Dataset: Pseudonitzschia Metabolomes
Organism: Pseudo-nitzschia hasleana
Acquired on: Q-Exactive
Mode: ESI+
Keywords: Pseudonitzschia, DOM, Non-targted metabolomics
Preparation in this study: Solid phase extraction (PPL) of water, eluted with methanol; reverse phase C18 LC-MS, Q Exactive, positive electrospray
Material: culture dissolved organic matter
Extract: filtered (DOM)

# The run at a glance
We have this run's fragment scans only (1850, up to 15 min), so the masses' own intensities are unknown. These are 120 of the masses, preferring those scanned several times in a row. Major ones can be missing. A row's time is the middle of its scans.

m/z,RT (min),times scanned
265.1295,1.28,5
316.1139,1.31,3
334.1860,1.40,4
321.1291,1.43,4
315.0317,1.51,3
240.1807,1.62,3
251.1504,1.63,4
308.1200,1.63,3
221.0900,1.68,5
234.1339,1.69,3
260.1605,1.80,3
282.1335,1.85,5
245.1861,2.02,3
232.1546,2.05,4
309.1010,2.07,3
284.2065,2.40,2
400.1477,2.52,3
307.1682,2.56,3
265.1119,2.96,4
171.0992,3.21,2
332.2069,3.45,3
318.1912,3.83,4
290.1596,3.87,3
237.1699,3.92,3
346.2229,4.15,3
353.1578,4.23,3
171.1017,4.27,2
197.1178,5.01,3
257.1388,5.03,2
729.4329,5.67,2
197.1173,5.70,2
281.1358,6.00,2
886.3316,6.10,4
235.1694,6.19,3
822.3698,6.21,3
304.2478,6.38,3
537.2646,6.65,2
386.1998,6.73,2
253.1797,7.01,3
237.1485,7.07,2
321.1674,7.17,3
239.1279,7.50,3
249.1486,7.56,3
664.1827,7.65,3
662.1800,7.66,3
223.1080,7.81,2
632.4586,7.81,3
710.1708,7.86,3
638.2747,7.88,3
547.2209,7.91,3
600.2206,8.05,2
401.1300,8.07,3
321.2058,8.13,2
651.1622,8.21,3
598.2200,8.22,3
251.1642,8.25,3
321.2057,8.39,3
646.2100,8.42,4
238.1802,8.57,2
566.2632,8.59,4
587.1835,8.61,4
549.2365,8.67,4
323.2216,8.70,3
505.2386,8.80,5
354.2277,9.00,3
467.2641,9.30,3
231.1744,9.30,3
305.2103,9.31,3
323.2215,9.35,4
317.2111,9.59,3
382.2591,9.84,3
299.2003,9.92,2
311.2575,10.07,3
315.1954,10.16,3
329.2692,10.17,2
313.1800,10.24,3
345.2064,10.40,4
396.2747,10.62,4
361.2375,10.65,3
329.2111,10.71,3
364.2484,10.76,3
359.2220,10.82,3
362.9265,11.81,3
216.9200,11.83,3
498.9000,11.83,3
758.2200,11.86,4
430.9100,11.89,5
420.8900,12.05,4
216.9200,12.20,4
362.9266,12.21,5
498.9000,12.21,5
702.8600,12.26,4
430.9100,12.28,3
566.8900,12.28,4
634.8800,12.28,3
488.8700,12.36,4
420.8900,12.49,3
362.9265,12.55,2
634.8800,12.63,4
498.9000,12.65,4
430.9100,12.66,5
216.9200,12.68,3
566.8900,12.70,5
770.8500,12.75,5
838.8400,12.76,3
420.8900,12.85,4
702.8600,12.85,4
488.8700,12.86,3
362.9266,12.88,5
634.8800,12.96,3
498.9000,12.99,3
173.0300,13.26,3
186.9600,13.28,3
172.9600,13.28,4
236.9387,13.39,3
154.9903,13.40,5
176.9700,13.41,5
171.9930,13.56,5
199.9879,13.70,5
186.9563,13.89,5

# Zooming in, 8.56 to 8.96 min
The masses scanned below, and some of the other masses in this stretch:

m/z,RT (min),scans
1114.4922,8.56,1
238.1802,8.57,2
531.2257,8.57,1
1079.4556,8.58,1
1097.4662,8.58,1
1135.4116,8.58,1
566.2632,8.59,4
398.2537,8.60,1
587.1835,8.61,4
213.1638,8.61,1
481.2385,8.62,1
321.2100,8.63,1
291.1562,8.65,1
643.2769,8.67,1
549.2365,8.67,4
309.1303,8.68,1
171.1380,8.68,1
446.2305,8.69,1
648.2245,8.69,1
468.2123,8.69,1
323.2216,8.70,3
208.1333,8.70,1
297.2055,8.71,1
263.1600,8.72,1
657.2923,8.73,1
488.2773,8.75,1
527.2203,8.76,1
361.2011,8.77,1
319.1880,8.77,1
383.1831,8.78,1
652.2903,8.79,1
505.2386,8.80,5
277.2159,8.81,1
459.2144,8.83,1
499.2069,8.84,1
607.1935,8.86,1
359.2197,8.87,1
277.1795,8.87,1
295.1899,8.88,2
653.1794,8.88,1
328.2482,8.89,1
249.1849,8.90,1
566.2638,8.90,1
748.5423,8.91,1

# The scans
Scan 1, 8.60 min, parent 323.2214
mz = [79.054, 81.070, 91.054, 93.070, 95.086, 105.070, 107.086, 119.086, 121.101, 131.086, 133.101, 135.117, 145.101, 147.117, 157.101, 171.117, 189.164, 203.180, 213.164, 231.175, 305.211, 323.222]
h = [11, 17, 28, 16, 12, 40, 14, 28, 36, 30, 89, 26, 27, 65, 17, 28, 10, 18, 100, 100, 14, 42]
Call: Composition C19H31O4+; not identified further.
Peak formulas, by exact mass:
  323.222 C19H31O4+ precursor
  305.211 C19H29O3+ (loss of H2O)
  231.175 C16H23O+ (loss of C3H8O3)
  213.164 C16H21+
  203.180 C15H23+ (loss of C4H8O4)
  189.164 C14H21+ (loss of C5H10O4)
  171.117 C13H15+
  157.101 C12H13+
  147.117 C11H15+ (loss of C8H16O4)
  145.101 C11H13+ (loss of C8H18O4)
  135.117 C10H15+ (loss of C9H16O4)
  133.101 C10H13+ (loss of C9H18O4)
  131.086 C10H11+ (loss of C9H20O4)
  121.101 C9H13+
  119.086 C9H11+
  107.086 C8H11+
  105.070 C8H9+
  95.086 C7H11+
  93.070 C7H9+
  91.054 C7H7+
  81.070 C6H9+
  79.054 C6H7+

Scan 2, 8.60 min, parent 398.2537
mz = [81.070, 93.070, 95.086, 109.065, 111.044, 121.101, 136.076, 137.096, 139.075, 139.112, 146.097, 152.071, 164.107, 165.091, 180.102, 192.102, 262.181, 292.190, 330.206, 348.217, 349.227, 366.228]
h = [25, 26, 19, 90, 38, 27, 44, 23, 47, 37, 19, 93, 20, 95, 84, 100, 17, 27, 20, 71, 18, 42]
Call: Ion C21H36NO6+, likely [M+H]+ of C21H35NO6; structure open.
Peak formulas, by exact mass:
  366.228 C20H32NO5+ (loss of CH4O)
  348.217 C20H30NO4+
  330.206 C20H28NO3+
  292.190 C17H26NO3+ (loss of C4H10O3)
  262.181 C16H24NO2+ (loss of C5H12O4)
  192.102 C11H14NO2+
  180.102 C10H14NO2+
  165.091 C10H13O2+
  164.107 C10H14NO+
  152.071 C8H10NO2+
  146.097 C10H12N+
  139.112 C9H15O+
  139.075 C8H11O2+
  137.096 C9H13O+
  136.076 C8H10NO+
  121.101 C9H13+
  111.044 C6H7O2+
  109.065 C7H9O+
  95.086 C7H11+
  93.070 C7H9+
  81.070 C6H9+

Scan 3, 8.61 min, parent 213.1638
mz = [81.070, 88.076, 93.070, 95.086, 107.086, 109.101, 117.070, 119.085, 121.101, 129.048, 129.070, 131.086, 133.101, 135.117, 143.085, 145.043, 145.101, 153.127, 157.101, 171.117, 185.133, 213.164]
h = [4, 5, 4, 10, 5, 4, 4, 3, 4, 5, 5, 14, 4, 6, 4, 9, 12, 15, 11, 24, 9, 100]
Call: Composition C16H21+; not identified further.
Peak formulas, by exact mass:
  213.164 C16H21+ precursor
  185.133 C14H17+ (loss of C2H4)
  171.117 C13H15+ (loss of C3H6)
  157.101 C12H13+ (loss of C4H8)
  145.101 C11H13+ (loss of C5H8)
  143.085 C11H11+ (loss of C5H10)
  135.117 C10H15+ (loss of C6H6)
  133.101 C10H13+ (loss of C6H8)
  131.086 C10H11+ (loss of C6H10)
  129.070 C10H9+ (loss of C6H12)
  121.101 C9H13+ (loss of C7H8)
  119.085 C9H11+ (loss of C7H10)
  117.070 C9H9+ (loss of C7H12)
  109.101 C8H13+ (loss of C8H8)
  107.086 C8H11+ (loss of C8H10)
  95.086 C7H11+ (loss of C9H10)
  93.070 C7H9+ (loss of C9H12)
  81.070 C6H9+ (loss of C10H12)

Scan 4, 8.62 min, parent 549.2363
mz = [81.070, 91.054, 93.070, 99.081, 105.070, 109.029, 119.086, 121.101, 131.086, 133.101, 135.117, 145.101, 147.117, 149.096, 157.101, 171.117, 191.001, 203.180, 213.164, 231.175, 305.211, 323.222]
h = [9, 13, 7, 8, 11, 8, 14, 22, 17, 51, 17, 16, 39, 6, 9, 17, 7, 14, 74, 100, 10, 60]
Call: Tentatively the lipid SQMG 16:4 (C25H40O11S, [M+H]+).
Peak formulas, by exact mass:
  323.222 C19H31O4+
  305.211 C19H29O3+
  231.175 C16H23O+
  213.164 C16H21+
  203.180 C15H23+
  191.001 C6H7O5S+
  171.117 C13H15+
  157.101 C12H13+
  149.096 C10H13O+
  147.117 C11H15+
  145.101 C11H13+
  135.117 C10H15+
  133.101 C10H13+
  131.086 C10H11+
  121.101 C9H13+
  119.086 C9H11+
  109.029 C6H5O2+
  105.070 C8H9+
  99.081 C6H11O+
  93.070 C7H9+
  91.054 C7H7+
  81.070 C6H9+

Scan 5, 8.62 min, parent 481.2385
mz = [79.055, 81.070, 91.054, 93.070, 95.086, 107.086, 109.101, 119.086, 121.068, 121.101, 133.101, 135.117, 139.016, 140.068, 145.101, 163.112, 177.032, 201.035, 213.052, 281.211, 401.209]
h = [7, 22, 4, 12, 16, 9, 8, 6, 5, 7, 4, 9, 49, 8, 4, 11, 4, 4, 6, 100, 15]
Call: By mass alone: 163.112 C11H15O+, 135.117 C10H15+, 121.101 C9H13+, 119.086 C9H11+, 109.101 C8H13+, 107.086 C8H11+, 95.086 C7H11+, 93.070 C7H9+, 81.070 C6H9+, 79.055 C6H7+. Formula: undetermined. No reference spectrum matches.

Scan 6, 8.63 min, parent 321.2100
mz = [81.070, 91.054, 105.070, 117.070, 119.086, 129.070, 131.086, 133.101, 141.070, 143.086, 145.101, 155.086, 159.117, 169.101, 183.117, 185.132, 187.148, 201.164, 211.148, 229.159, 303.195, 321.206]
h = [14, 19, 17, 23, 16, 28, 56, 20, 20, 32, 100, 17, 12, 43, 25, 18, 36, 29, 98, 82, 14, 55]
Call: By mass alone: 159.117 C12H15+, 145.101 C11H13+, 143.086 C11H11+, 133.101 C10H13+, 131.086 C10H11+, 129.070 C10H9+, 119.086 C9H11+, 117.070 C9H9+, 105.070 C8H9+, 91.054 C7H7+, 81.070 C6H9+. Formula: undetermined. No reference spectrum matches.

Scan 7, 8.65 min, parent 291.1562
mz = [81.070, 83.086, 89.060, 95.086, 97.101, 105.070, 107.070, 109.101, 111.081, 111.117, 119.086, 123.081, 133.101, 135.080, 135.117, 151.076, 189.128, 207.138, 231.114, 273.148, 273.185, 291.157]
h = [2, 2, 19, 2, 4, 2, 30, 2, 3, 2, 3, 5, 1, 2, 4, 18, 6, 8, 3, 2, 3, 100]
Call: Ion C15H24NaO4+, likely [M+Na]+ of C15H24O4; structure open. This scan alone may not settle the call.
Peak formulas, by exact mass:
  291.157 C15H24NaO4+ precursor
  207.138 C13H19O2+ (loss of C2H5NaO2)
  189.128 C13H17O+
  151.076 C9H11O2+ (loss of C6H13NaO2)
  135.117 C10H15+ (loss of C5H9NaO4)
  135.080 C9H11O+ (loss of C6H13NaO3)
  133.101 C10H13+ (loss of C5H11NaO4)
  123.081 C8H11O+ (loss of C7H13NaO3)
  119.086 C9H11+ (loss of C6H13NaO4)
  111.117 C8H15+ (loss of C7H9NaO4)
  111.081 C7H11O+ (loss of C8H13NaO3)
  109.101 C8H13+ (loss of C7H11NaO4)
  107.070 C4H11O3+ (loss of C11H13NaO)
  105.070 C8H9+ (loss of C7H15NaO4)
  97.101 C7H13+ (loss of C8H11NaO4)
  95.086 C7H11+ (loss of C8H13NaO4)
  83.086 C6H11+
  81.070 C6H9+

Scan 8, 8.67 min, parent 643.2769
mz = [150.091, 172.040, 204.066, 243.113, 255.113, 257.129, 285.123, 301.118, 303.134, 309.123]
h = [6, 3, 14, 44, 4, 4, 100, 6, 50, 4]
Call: Tentative composition C35H39N4O8+. Likely class: Tetrapyrroles and derivatives.
Peak formulas, by exact mass:
  303.134 C16H19N2O4+
  301.118 C16H17N2O4+
  285.123 C16H17N2O3+
  243.113 C14H15N2O2+
  204.066 C11H10NO3+
  150.091 C9H12NO+

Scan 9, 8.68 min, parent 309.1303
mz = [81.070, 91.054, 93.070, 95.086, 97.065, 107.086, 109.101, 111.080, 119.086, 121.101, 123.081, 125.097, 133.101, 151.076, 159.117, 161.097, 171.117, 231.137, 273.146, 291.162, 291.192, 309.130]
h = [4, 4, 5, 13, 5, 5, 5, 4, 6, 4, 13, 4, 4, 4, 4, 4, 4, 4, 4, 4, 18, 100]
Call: Tentative composition C14H22NaO6+. The call may need more than this one scan.
Peak formulas, by exact mass:
  309.130 C14H22NaO6+ precursor
  171.117 C13H15+
  161.097 C11H13O+
  159.117 C12H15+
  151.076 C9H11O2+ (loss of C5H11NaO4)
  133.101 C10H13+ (loss of C4H9NaO6)
  125.097 C8H13O+ (loss of C6H9NaO5)
  123.081 C8H11O+ (loss of C6H11NaO5)
  121.101 C9H13+ (loss of C5H9NaO6)
  119.086 C9H11+ (loss of C5H11NaO6)
  111.080 C7H11O+ (loss of C7H11NaO5)
  109.101 C8H13+
  107.086 C8H11+
  97.065 C6H9O+
  95.086 C7H11+
  93.070 C7H9+
  91.054 C7H7+
  81.070 C6H9+

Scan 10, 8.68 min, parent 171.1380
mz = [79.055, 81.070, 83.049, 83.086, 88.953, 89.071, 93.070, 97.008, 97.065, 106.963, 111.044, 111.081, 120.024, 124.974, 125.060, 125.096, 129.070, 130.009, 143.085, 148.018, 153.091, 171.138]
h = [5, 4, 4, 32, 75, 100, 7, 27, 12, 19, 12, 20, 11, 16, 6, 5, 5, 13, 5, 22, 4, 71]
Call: Ion C10H19O2+, likely [M+H]+ of C10H18O2; structure open.

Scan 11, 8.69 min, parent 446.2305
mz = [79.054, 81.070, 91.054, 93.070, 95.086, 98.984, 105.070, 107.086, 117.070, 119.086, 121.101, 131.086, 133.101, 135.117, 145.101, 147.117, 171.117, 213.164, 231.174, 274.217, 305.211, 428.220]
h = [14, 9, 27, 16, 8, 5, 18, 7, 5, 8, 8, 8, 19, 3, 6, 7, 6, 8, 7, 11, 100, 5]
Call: Fragments are those of a lysophosphatidylethanolamine. Mass fits LPE 16:4, C21H36NO7P, as [M+H]+. The chain is known only by its carbons and double bonds.
Peak formulas, by exact mass:
  428.220 C21H35NO6P+ (loss of H2O)
  305.211 C19H29O3+ (loss of C2H8NO4P)
  274.217 C18H28NO+ (loss of C3H9O6P)
  231.174 C16H23O+
  213.164 C16H21+
  171.117 C13H15+
  147.117 C11H15+
  145.101 C11H13+
  133.101 C10H13+
  131.086 C10H11+
  121.101 C9H13+
  119.086 C9H11+
  117.070 C9H9+
  107.086 C8H11+
  105.070 C8H9+
  98.984 H4O4P+
  95.086 C7H11+
  93.070 C7H9+
  91.054 C7H7+
  81.070 C6H9+
  79.054 C6H7+

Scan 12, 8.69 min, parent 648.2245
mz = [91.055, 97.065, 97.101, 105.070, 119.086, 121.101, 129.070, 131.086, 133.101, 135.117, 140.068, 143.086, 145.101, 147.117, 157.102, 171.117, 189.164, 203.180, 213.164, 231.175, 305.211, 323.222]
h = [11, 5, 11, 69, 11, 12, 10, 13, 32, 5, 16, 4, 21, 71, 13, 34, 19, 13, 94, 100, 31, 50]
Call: By mass alone: 171.117 C13H15+, 157.102 C12H13+, 147.117 C11H15+, 145.101 C11H13+, 135.117 C10H15+, 133.101 C10H13+, 131.086 C10H11+, 129.070 C10H9+, 121.101 C9H13+, 119.086 C9H11+, 105.070 C8H9+, 97.101 C7H13+, 91.055 C7H7+. Ranked ion formulas (unconfirmed): C26H38N3O16+ 0.30. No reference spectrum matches.

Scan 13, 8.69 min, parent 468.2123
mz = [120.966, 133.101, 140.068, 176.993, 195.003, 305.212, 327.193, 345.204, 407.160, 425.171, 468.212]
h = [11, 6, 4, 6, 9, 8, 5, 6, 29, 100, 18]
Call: Elutes with scan 11, and the two masses fit one molecule, C21H36NO7P, as [M+H]+ there and [M+Na]+ here. Likely the lipid LPE 16:4 (C21H36NO7P, [M+Na]+). This ion alone may not settle the call.
Peak formulas, by exact mass:
  468.212 C21H36NNaO7P+ precursor
  425.171 C19H31NaO7P+ (loss of C2H5N)
  407.160 C19H29NaO6P+ (loss of C2H7NO)
  327.193 C19H28NaO3+ (loss of C2H8NO4P)
  305.212 C19H29O3+ (loss of C2H7NNaO4P)
  195.003 C3H9NaO6P+
  176.993 C3H7NaO5P+
  140.068 C5H11NNaO2+
  133.101 C10H13+

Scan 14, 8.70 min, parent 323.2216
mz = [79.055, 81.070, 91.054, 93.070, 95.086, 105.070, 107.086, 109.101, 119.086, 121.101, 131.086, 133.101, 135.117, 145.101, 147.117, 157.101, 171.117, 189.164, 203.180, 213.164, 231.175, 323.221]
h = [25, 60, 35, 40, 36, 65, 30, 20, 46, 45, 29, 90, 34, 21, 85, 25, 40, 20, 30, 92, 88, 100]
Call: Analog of Normethandrone (CC1(O)CCC2C3CCC4=CC(=O)CCC4C3CCC21C); mass difference +34.0055, +H2O2. So [M+H]+ of C19H30O4. The link is tentative.
Peak formulas, by exact mass:
  323.221 C19H31O4+ precursor
  231.175 C16H23O+ (loss of C3H8O3)
  213.164 C16H21+
  171.117 C13H15+
  157.101 C12H13+
  147.117 C11H15+ (loss of C8H16O4)
  145.101 C11H13+ (loss of C8H18O4)
  135.117 C10H15+ (loss of C9H16O4)
  133.101 C10H13+ (loss of C9H18O4)
  131.086 C10H11+ (loss of C9H20O4)
  121.101 C9H13+
  119.086 C9H11+
  109.101 C8H13+
  107.086 C8H11+
  105.070 C8H9+
  95.086 C7H11+
  93.070 C7H9+
  91.054 C7H7+
  81.070 C6H9+
  79.055 C6H7+

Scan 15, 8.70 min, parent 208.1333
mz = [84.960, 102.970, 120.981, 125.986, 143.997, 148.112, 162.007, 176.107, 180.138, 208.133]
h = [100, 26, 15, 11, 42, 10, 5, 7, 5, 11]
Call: Tentative composition C12H18NO2+. Possibly formed in the source. Some main peaks are unassigned, so the spectrum may be mixed.

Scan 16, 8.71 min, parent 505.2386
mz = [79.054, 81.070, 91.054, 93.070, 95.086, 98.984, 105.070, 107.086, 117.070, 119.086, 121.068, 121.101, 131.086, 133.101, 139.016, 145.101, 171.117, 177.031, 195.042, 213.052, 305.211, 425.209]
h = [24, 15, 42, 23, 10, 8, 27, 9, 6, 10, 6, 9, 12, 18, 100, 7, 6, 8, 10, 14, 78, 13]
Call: Tentative composition C25H38NaO9+. This ion alone may not settle the call.
Peak formulas, by exact mass:
  305.211 C19H29O3+
  213.052 C11H10NaO3+
  195.042 C11H8NaO2+
  171.117 C13H15+
  145.101 C11H13+
  133.101 C10H13+
  131.086 C10H11+
  121.101 C9H13+
  119.086 C9H11+
  117.070 C9H9+
  107.086 C8H11+
  105.070 C8H9+
  95.086 C7H11+
  93.070 C7H9+
  91.054 C7H7+
  81.070 C6H9+
  79.054 C6H7+

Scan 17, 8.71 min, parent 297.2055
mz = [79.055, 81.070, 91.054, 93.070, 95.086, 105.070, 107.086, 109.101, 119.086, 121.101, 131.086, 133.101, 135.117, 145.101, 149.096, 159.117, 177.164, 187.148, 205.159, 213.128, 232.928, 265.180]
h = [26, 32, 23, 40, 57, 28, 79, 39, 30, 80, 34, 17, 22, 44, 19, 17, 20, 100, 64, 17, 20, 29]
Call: Ion C17H29O4+, likely [M+H]+ of C17H28O4; structure open.
Peak formulas, by exact mass:
  265.180 C16H25O3+ (loss of CH4O)
  213.128 C15H17O+
  205.159 C14H21O+ (loss of C3H8O3)
  187.148 C14H19+
  177.164 C13H21+ (loss of C4H8O4)
  159.117 C12H15+
  149.096 C10H13O+ (loss of C7H16O3)
  145.101 C11H13+
  135.117 C10H15+ (loss of C7H14O4)
  133.101 C10H13+ (loss of C7H16O4)
  131.086 C10H11+
  121.101 C9H13+ (loss of C8H16O4)
  119.086 C9H11+ (loss of C8H18O4)
  109.101 C8H13+ (loss of C9H16O4)
  107.086 C8H11+ (loss of C9H18O4)
  105.070 C8H9+ (loss of C9H20O4)
  95.086 C7H11+
  93.070 C7H9+
  91.054 C7H7+
  81.070 C6H9+
  79.055 C6H7+

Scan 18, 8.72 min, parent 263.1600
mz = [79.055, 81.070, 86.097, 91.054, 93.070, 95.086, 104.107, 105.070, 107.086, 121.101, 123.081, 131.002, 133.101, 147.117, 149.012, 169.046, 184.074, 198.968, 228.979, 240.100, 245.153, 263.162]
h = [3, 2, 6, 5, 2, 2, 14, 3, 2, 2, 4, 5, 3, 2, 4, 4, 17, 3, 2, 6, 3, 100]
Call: By mass alone: 123.081 C8H11O+, 121.101 C9H13+, 107.086 C8H11+, 104.107 C5H14NO+, 95.086 C7H11+, 93.070 C7H9+, 86.097 C5H12N+, 81.070 C6H9+. Formula: undetermined. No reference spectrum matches.

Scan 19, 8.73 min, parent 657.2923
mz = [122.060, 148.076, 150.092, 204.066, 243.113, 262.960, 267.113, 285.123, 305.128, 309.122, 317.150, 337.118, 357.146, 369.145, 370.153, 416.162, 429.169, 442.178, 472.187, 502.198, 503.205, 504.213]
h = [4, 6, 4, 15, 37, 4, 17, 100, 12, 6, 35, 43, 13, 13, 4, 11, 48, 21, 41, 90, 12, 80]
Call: Tentative composition C36H41N4O8+. This ion alone may not settle the call.
Peak formulas, by exact mass:
  504.213 C28H30N3O6+ (loss of C8H11NO2)
  502.198 C28H28N3O6+ (loss of C8H13NO2)
  472.187 C27H26N3O5+ (loss of C9H15NO3)
  416.162 C24H22N3O4+
  369.145 C20H21N2O5+
  357.146 C19H21N2O5+
  337.118 C19H17N2O4+
  317.150 C17H21N2O4+
  305.128 C19H17N2O2+
  285.123 C16H17N2O3+
  267.113 C16H15N2O2+
  243.113 C14H15N2O2+
  204.066 C11H10NO3+
  150.092 C9H12NO+
  148.076 C9H10NO+
  122.060 C7H8NO+

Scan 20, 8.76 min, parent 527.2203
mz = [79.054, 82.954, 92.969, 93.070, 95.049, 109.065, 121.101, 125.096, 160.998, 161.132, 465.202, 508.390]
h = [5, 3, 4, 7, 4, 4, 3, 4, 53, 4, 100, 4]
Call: By mass alone: 93.070 C7H9+, 79.054 C6H7+. Formula: undetermined. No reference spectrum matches.

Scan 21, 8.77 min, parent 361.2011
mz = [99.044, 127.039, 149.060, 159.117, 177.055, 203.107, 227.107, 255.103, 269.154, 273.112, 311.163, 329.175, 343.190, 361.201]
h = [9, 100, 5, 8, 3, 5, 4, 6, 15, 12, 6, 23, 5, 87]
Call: Composition C21H29O5+; not identified further.
Peak formulas, by exact mass:
  361.201 C21H29O5+ precursor
  343.190 C21H27O4+ (loss of H2O)
  329.175 C20H25O4+ (loss of CH4O)
  273.112 C16H17O4+ (loss of C5H12O)
  269.154 C18H21O2+ (loss of C3H8O3)
  203.107 C13H15O2+ (loss of C8H14O3)
  159.117 C12H15+
  149.060 C9H9O2+
  127.039 C6H7O3+
  99.044 C5H7O2+

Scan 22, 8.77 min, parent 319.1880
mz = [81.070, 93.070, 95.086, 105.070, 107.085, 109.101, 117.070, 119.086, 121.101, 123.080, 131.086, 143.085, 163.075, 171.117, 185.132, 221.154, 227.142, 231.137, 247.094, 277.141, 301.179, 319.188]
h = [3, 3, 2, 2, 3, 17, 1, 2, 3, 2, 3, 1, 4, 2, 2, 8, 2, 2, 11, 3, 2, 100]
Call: Comes out with scan 17, and together they fit one molecule, C17H28O4, as [M+H]+ there and [M+Na]+ here. So this ion is probably C17H28NaO4+.
Peak formulas, by exact mass:
  319.188 C17H28NaO4+ precursor
  277.141 C14H22NaO4+ (loss of C3H6)
  247.094 C12H16NaO4+ (loss of C5H12)
  231.137 C15H19O2+
  227.142 C16H19O+
  221.154 C14H21O2+ (loss of C3H7NaO2)
  185.132 C14H17+
  171.117 C13H15+
  163.075 C10H11O2+
  143.085 C11H11+
  131.086 C10H11+
  123.080 C8H11O+ (loss of C9H17NaO3)
  121.101 C9H13+ (loss of C8H15NaO4)
  119.086 C9H11+
  117.070 C9H9+
  109.101 C8H13+
  107.085 C8H11+
  105.070 C8H9+
  95.086 C7H11+
  93.070 C7H9+
  81.070 C6H9+

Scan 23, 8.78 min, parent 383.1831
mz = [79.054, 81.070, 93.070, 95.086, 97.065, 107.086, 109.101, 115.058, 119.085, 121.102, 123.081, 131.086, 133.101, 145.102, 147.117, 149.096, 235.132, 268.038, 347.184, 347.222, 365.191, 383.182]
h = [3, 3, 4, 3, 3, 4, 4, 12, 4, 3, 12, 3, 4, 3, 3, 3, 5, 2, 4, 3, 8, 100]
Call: Ion C21H28NaO5+, likely [M+Na]+ of C21H28O5; structure open.
Peak formulas, by exact mass:
  383.182 C21H28NaO5+ precursor
  235.132 C12H20NaO3+ (loss of C9H8O2)
  149.096 C10H13O+
  147.117 C11H15+
  145.102 C11H13+
  133.101 C10H13+
  131.086 C10H11+
  123.081 C8H11O+
  121.102 C9H13+
  119.085 C9H11+
  109.101 C8H13+
  107.086 C8H11+
  97.065 C6H9O+
  95.086 C7H11+
  93.070 C7H9+
  81.070 C6H9+
  79.054 C6H7+
Candidates for C21H28O5 [M+Na]+, with the chance of each:
  0.44 Aldosterone, CC12CCC(=O)C=C1CCC1C2C(O)CC2(C=O)C(C(=O)CO)CCC12
  0.10 methyl sarcoate, COC(=O)C1=CC(=O)C=C(C)CCC=C(C)C(=O)CC(C(C)C)C(=O)C1
  0.04 sarcrassin E, COC(=O)C1=CC=C(C(C)C)CCC2=CCCC(C)(OC2=O)C(=O)CC1
  0.03 COC(=O)C1=CCCC(C)=CCCC(C)=CC2OC(=O)C(C)=C2CC1O
  0.39 not listed

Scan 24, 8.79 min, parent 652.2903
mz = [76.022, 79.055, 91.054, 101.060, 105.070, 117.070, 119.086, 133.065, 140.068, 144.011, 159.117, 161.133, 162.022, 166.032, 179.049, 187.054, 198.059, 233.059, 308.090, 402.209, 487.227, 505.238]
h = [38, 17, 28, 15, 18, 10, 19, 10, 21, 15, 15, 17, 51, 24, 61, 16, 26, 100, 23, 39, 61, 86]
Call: Ion C31H46N3O10S+, likely [M+H]+ of C31H45N3O10S; structure open.
Peak formulas, by exact mass:
  505.238 C26H37N2O6S+ (loss of C5H9NO4)
  487.227 C26H35N2O5S+ (loss of C5H11NO5)
  308.090 C15H16O7+•
  198.059 C9H12NO2S+
  166.032 C8H8NOS+
  162.022 C5H8NO3S+
  161.133 C12H17+
  159.117 C12H15+
  144.011 C5H6NO2S+
  133.065 C9H9O+
  119.086 C9H11+
  117.070 C9H9+
  105.070 C8H9+
  101.060 C5H9O2+
  91.054 C7H7+
  79.055 C6H7+
  76.022 C2H6NS+

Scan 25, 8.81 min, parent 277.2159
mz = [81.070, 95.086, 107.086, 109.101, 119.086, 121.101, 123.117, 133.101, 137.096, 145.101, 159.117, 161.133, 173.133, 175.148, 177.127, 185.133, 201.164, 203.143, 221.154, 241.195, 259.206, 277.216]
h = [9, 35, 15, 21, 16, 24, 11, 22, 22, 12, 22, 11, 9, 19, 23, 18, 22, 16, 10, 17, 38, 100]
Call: Composition C18H29O2+; not identified further.
Peak formulas, by exact mass:
  277.216 C18H29O2+ precursor
  259.206 C18H27O+ (loss of H2O)
  241.195 C18H25+ (loss of 2 H2O)
  221.154 C14H21O2+ (loss of C4H8)
  203.143 C14H19O+ (loss of C4H10O)
  201.164 C15H21+ (loss of C3H8O2)
  177.127 C12H17O+ (loss of C6H12O)
  175.148 C13H19+ (loss of C5H10O2)
  173.133 C13H17+ (loss of C5H12O2)
  161.133 C12H17+ (loss of C6H12O2)
  159.117 C12H15+ (loss of C6H14O2)
  145.101 C11H13+ (loss of C7H16O2)
  137.096 C9H13O+ (loss of C9H16O)
  133.101 C10H13+ (loss of C8H16O2)
  123.117 C9H15+ (loss of C9H14O2)
  121.101 C9H13+ (loss of C9H16O2)
  119.086 C9H11+ (loss of C9H18O2)
  109.101 C8H13+ (loss of C10H16O2)
  107.086 C8H11+ (loss of C10H18O2)
  95.086 C7H11+ (loss of C11H18O2)
  81.070 C6H9+ (loss of C12H20O2)

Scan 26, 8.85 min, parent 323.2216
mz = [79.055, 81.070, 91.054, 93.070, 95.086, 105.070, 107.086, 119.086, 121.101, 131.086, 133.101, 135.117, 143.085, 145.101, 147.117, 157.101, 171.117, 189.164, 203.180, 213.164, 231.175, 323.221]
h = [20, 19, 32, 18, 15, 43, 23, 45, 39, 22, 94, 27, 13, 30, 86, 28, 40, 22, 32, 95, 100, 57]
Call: Composition C19H31O4+; not identified further.
Peak formulas, by exact mass:
  323.221 C19H31O4+ precursor
  231.175 C16H23O+ (loss of C3H8O3)
  213.164 C16H21+
  203.180 C15H23+ (loss of C4H8O4)
  189.164 C14H21+ (loss of C5H10O4)
  171.117 C13H15+
  157.101 C12H13+
  147.117 C11H15+ (loss of C8H16O4)
  145.101 C11H13+ (loss of C8H18O4)
  143.085 C11H11+
  135.117 C10H15+ (loss of C9H16O4)
  133.101 C10H13+ (loss of C9H18O4)
  131.086 C10H11+ (loss of C9H20O4)
  121.101 C9H13+
  119.086 C9H11+
  107.086 C8H11+
  105.070 C8H9+
  95.086 C7H11+
  93.070 C7H9+
  91.054 C7H7+
  81.070 C6H9+
  79.055 C6H7+

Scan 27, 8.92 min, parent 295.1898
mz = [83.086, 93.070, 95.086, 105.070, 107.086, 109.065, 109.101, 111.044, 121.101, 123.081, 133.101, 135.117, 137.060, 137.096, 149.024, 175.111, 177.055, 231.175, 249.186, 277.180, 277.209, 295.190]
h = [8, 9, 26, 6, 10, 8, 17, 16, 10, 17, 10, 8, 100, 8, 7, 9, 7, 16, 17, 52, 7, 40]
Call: Composition C17H27O4+; not identified further.
Peak formulas, by exact mass:
  295.190 C17H27O4+ precursor
  277.180 C17H25O3+ (loss of H2O)
  249.186 C16H25O2+ (loss of CH2O2)
  231.175 C16H23O+ (loss of CH2O2 + H2O)
  175.111 C12H15O+ (loss of C5H12O3)
  149.024 C8H5O3+
  137.096 C9H13O+ (loss of C8H14O3)
  137.060 C8H9O2+ (loss of C9H18O2)
  135.117 C10H15+ (loss of C7H12O4)
  133.101 C10H13+ (loss of C7H14O4)
  123.081 C8H11O+ (loss of C9H16O3)
  121.101 C9H13+ (loss of C8H14O4)
  111.044 C6H7O2+ (loss of C11H20O2)
  109.101 C8H13+ (loss of C9H14O4)
  109.065 C7H9O+ (loss of C10H18O3)
  107.086 C8H11+ (loss of C9H16O4)
  105.070 C8H9+ (loss of C9H18O4)
  95.086 C7H11+
  93.070 C7H9+
  83.086 C6H11+

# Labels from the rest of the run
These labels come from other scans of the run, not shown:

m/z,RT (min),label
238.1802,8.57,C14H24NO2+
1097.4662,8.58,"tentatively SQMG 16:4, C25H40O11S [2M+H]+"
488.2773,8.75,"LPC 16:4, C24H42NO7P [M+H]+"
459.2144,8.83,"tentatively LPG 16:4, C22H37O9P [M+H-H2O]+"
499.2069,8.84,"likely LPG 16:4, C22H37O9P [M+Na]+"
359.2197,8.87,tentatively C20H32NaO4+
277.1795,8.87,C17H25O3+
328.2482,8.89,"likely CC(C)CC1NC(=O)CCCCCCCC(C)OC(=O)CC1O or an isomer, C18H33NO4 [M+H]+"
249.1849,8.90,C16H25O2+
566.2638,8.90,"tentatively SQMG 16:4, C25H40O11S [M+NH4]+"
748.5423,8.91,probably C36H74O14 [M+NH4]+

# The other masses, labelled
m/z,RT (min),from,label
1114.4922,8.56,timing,probably [2M+NH4]+ of the molecule that gives 1097.4662 (tentatively SQMG 16:4)
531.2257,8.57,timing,probably [M+H-H2O]+ of the molecule that gives 1097.4662 (tentatively SQMG 16:4)
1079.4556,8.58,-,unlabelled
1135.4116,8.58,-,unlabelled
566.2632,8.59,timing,probably [M+NH4]+ of the molecule that gives 549.2365 (tentatively SQMG 16:4)
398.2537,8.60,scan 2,probably C21H35NO6 [M+H]+
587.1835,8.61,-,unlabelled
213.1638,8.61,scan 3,C16H21+
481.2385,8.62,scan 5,unlabelled
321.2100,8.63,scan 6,unlabelled
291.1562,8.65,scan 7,probably C15H24O4 [M+Na]+
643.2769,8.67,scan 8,tentatively C35H39N4O8+
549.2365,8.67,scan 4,"tentatively SQMG 16:4, C25H40O11S [M+H]+"
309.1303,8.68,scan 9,tentatively C14H22NaO6+
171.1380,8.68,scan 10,probably C10H18O2 [M+H]+
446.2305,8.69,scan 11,"LPE 16:4, C21H36NO7P [M+H]+"
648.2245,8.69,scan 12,unlabelled
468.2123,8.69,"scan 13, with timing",probably [M+Na]+ of the molecule that gives 446.2305 (LPE 16:4)
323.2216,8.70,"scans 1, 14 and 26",probably C19H30O4 [M+H]+
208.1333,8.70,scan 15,tentatively C12H18NO2+ (the spectrum may be mixed)
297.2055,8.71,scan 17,probably C17H28O4 [M+H]+
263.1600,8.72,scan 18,unlabelled
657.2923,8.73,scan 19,tentatively C36H41N4O8+
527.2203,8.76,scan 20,unlabelled
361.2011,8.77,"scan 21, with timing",probably [M+H]+ of the molecule that gives 383.1831 (C21H28O5)
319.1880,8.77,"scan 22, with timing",probably [M+Na]+ of the molecule that gives 297.2055 (C17H28O4)
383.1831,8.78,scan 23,probably C21H28O5 [M+Na]+
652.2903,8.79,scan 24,probably C31H45N3O10S [M+H]+
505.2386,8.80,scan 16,tentatively C25H38NaO9+
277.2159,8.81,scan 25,C18H29O2+
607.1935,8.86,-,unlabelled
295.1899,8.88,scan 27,C17H27O4+
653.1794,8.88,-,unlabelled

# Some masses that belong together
- At 8.58 min, 3 masses probably come from one molecule, tentatively SQMG 16:4 (C25H40O11S): 1097.4662 [2M+H]+, 531.2257 [M+H-H2O]+ and 1114.4922 [2M+NH4]+.
- At 8.67 min, 2 masses probably come from one molecule, tentatively SQMG 16:4 (C25H40O11S): 549.2365 [M+H]+ and 566.2632 [M+NH4]+.
- At 8.69 min, 2 masses probably come from one molecule, LPE 16:4 (C21H36NO7P): 446.2305 [M+H]+ and 468.2123 [M+Na]+.
- At 8.71 min, 2 masses probably come from one molecule, C17H28O4: 297.2055 [M+H]+ and 319.1880 [M+Na]+.
- At 8.78 min, 2 masses probably come from one molecule, C21H28O5: 383.1831 [M+Na]+ and 361.2011 [M+H]+.